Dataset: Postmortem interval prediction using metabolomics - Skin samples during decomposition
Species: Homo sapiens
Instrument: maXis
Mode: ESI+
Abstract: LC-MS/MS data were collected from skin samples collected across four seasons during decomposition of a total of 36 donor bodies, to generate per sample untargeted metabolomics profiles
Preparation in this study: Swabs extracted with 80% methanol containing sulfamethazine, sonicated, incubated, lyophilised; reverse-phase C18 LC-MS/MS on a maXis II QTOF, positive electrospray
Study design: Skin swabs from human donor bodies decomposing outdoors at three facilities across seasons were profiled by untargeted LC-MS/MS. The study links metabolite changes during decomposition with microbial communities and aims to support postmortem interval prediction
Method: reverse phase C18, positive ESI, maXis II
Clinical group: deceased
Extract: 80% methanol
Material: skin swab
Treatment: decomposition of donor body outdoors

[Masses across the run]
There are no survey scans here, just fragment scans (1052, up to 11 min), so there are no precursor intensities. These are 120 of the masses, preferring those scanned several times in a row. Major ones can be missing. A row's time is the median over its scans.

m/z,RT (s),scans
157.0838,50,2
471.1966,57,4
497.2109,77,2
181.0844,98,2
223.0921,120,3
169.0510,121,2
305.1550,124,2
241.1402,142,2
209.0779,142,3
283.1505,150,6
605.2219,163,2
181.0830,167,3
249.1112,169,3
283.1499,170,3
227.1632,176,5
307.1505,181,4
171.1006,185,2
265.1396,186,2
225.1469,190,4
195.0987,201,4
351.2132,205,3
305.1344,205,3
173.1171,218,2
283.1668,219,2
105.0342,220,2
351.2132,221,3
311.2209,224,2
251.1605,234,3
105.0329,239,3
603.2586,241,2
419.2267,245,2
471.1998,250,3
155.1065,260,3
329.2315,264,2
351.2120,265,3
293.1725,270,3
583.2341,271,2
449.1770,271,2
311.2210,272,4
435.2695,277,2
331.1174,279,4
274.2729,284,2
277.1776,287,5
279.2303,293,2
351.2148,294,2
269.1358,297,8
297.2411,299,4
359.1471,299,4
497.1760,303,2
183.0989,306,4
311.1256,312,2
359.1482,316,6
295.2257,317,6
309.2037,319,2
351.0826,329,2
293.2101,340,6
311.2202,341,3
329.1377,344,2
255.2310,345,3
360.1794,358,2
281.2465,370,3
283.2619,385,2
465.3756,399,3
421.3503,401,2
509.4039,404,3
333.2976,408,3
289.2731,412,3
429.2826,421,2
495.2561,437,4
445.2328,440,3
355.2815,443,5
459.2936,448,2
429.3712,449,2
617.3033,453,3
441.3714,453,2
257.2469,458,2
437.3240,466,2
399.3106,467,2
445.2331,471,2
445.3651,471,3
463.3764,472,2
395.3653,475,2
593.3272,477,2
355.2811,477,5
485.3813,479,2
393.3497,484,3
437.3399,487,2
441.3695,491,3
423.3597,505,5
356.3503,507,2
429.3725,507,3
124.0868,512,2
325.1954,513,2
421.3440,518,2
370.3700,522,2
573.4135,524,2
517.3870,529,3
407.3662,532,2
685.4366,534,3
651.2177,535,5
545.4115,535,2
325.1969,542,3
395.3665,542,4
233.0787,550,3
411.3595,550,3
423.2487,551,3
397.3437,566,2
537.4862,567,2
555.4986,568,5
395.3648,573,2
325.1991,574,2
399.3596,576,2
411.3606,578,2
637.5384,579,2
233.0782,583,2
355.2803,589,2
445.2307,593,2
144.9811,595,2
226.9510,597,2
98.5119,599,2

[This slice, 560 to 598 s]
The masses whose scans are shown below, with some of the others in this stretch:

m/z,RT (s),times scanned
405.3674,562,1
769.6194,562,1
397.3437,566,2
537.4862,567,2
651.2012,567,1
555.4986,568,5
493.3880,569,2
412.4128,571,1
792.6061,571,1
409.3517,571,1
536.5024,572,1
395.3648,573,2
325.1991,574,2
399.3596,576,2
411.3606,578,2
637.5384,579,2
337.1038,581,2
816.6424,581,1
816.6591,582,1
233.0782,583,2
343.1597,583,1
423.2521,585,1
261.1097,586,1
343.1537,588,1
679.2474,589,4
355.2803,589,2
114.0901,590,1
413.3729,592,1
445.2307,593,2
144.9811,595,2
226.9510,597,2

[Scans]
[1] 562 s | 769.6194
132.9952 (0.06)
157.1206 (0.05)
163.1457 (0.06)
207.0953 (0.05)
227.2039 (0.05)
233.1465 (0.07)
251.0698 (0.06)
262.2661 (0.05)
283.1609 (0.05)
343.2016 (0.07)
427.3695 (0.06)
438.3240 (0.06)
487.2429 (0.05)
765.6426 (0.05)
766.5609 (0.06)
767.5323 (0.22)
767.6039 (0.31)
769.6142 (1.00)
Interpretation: Tentative composition C43H86NaO9+. Another ion of the same compound would help confirm this.

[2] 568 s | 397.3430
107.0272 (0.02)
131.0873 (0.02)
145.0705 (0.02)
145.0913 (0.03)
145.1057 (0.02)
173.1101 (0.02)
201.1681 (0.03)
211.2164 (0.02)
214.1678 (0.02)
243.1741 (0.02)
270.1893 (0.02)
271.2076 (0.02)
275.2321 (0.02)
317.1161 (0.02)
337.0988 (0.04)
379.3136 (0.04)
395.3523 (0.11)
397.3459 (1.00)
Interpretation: Tentative composition C28H45O+. A better scan would help confirm this.

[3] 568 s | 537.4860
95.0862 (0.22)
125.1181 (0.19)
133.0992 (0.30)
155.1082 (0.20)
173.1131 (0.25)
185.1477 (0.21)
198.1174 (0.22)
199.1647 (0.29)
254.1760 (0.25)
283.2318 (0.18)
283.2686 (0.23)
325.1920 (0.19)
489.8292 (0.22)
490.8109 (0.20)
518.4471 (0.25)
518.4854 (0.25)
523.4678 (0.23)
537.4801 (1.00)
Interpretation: Small ions: 155.1082 C9H15O2+, 95.0862 C7H11+. Formula: undetermined. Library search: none.

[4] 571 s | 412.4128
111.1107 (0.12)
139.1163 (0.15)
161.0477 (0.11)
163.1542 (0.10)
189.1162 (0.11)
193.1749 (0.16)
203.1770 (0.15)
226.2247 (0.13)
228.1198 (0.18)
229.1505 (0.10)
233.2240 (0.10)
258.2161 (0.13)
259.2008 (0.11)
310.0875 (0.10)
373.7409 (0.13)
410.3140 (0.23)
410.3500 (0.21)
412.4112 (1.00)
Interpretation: Tentative composition C26H54NO2+. A better scan would help confirm this. Some main peaks are unassigned, so the spectrum may be mixed.

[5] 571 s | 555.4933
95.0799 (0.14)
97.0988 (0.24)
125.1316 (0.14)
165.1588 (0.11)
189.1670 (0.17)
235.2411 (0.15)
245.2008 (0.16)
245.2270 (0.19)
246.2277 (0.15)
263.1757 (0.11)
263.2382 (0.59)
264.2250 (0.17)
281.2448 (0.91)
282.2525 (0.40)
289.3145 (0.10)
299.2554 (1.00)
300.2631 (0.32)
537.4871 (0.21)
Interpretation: Tentative composition C34H67O5+. A better scan would help confirm this. Estimated probability 0.79.
Fragment ions:
- 125.1316 = C9H17+
- 235.2411 = C17H31+
- 245.2270 = C18H29+
- 263.2382 = C18H31O+
- 281.2448 = C18H33O2+
- 299.2554 = C18H35O3+
- 537.4871 = C34H65O4+ (loss of H2O)

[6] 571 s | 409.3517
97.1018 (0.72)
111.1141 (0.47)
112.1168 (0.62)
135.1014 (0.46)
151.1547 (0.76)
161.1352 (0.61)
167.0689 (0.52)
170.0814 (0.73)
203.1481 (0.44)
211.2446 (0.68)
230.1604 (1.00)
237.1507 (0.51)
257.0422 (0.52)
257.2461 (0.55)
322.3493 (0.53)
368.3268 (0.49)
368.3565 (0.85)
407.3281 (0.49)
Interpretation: Small ions: 135.1014 C6H15O3+, 97.1018 C7H13+. Formula: undetermined. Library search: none.

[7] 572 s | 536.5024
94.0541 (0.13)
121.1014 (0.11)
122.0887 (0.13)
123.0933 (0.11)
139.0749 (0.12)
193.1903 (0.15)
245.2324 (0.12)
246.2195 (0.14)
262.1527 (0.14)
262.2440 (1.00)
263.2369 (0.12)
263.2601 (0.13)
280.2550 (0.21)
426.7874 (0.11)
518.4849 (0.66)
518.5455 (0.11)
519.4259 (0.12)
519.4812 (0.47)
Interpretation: Tentative composition C34H66NO3+. A better scan would help confirm this. Some main peaks are unassigned, so the spectrum may be mixed.

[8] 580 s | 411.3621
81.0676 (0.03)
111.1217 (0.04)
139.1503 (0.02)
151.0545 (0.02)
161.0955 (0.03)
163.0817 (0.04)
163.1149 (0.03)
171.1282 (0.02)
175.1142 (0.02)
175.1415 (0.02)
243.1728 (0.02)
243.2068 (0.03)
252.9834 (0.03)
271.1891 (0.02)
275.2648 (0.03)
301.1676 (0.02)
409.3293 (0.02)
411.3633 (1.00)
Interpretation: Tentative composition C29H47O+. A better scan would help confirm this.

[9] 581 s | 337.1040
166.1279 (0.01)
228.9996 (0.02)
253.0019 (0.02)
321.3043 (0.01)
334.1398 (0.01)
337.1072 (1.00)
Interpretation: Tentative composition C18H18NaO5+. Another ion of the same compound would help confirm this.

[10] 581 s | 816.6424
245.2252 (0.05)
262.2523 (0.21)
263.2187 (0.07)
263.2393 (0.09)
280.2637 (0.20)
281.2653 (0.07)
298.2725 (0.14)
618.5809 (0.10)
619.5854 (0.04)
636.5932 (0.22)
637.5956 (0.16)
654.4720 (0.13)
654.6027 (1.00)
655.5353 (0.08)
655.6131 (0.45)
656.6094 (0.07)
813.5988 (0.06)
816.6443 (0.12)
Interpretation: A weak lead: HexCer 40:1;O4, C46H89NO10, [M+H]+. Estimated probability 0.63.
Fragment ions:
- 245.2252 = C18H29+
- 262.2523 = C18H32N+
- 263.2393 = C18H31O+
- 280.2637 = C18H34NO+
- 298.2725 = C18H36NO2+
- 618.5809 = C40H76NO3+ (loss of C6H14O7)
- 636.5932 = C40H78NO4+ (loss of C6H12O6)
- 637.5956 = C44H77O2+
- 654.6027 = C40H80NO5+ (loss of C6H10O5)

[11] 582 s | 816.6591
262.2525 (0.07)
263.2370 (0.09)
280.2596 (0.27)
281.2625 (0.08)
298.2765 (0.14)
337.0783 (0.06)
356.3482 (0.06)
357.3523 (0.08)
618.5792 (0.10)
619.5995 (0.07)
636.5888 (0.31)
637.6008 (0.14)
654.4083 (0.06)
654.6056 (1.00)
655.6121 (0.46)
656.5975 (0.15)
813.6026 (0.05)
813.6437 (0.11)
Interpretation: A weak lead: HexCer 40:1;O4, C46H89NO10, [M+H]+. Estimated probability 0.51.
Fragment ions:
- 262.2525 = C18H32N+
- 263.2370 = C18H31O+
- 298.2765 = C18H36NO2+
- 357.3523 = C26H45+
- 618.5792 = C40H76NO3+ (loss of C6H14O7)
- 619.5995 = C41H79O3+ (loss of C5H11NO7)
- 636.5888 = C40H78NO4+ (loss of C6H12O6)
- 654.6056 = C40H80NO5+ (loss of C6H10O5)
- 656.5975 = C43H78NO3+

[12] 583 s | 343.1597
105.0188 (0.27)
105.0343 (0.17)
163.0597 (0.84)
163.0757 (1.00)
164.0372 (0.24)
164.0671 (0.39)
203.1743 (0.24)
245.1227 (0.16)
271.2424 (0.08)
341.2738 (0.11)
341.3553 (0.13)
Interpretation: Tentative formulas, best first: C14H23N4O6+ 0.09. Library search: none.

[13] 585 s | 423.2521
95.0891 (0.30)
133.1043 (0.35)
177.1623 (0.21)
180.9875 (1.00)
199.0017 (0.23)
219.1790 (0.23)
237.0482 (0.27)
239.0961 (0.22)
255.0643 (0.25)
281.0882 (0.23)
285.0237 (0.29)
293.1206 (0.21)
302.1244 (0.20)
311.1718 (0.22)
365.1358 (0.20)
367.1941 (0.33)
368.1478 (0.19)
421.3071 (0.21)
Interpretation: Tentative composition C20H40O7P+. A better scan would help confirm this. Some main peaks are unassigned, so the spectrum may be mixed.

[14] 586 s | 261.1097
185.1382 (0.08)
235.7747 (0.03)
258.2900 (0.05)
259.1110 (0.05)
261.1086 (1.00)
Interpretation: The ion is C13H18NaO4+. Another ion of the same compound would help confirm this.

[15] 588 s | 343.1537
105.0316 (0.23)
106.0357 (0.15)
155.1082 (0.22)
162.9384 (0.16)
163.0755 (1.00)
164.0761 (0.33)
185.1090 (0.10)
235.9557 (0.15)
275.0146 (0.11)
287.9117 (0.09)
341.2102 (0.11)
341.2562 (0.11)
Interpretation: The ion is C20H23O5+. A better scan would help confirm this. Some main peaks are unassigned, so the spectrum may be mixed.

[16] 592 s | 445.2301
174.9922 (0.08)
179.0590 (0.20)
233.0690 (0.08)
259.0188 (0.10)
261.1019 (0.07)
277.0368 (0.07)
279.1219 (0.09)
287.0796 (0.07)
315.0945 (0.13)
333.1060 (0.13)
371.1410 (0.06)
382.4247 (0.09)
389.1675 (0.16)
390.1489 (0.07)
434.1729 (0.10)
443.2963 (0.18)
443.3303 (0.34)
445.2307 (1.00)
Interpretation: Tentative composition C20H39NaO7P+. A better scan would help confirm this.

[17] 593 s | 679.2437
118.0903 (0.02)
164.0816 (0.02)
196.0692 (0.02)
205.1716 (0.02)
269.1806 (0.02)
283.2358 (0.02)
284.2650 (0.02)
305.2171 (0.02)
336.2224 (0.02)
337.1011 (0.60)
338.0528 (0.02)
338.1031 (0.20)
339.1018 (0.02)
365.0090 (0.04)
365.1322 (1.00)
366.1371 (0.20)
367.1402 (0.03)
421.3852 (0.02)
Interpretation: Formula: undetermined. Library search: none.

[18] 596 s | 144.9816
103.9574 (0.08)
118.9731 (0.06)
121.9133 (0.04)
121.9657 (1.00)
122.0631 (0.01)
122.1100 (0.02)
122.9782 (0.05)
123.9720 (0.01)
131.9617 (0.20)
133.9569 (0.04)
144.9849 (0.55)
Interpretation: Tentative composition C5H2N2NaS+. A better scan would help confirm this. Some main peaks are unassigned, so the spectrum may be mixed.

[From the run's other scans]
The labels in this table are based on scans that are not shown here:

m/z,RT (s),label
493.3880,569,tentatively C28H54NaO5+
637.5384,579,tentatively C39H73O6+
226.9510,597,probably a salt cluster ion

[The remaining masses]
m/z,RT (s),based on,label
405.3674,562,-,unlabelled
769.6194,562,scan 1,tentatively C43H86NaO9+
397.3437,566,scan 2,tentatively C28H45O+
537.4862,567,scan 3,unlabelled
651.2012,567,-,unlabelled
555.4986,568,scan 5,tentatively C34H67O5+
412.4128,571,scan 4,tentatively C26H54NO2+ (the spectrum may be mixed)
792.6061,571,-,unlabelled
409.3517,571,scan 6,unlabelled
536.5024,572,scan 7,tentatively C34H66NO3+ (the spectrum may be mixed)
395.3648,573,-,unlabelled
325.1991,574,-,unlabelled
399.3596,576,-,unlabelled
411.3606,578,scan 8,tentatively C29H47O+
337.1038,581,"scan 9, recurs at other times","tentatively C18H18NaO5+ (perhaps background, or a peak's tail)"
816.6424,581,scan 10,"tentatively HexCer 40:1;O4, C46H89NO10 [M+H]+"
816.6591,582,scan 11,"tentatively HexCer 40:1;O4, C46H89NO10 [M+H]+"
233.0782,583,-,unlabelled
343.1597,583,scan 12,unlabelled
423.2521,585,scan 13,tentatively C20H40O7P+ (the spectrum may be mixed)
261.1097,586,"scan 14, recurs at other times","probably C13H18NaO4+ (perhaps background, or a peak's tail)"
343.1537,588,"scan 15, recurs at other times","probably C20H23O5+ (the spectrum may be mixed) (perhaps background, or a peak's tail)"
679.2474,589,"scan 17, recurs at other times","unlabelled (perhaps background, or a peak's tail)"
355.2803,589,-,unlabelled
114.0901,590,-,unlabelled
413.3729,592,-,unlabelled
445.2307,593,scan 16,tentatively C20H39NaO7P+
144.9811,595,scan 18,tentatively C5H2N2NaS+ (the spectrum may be mixed)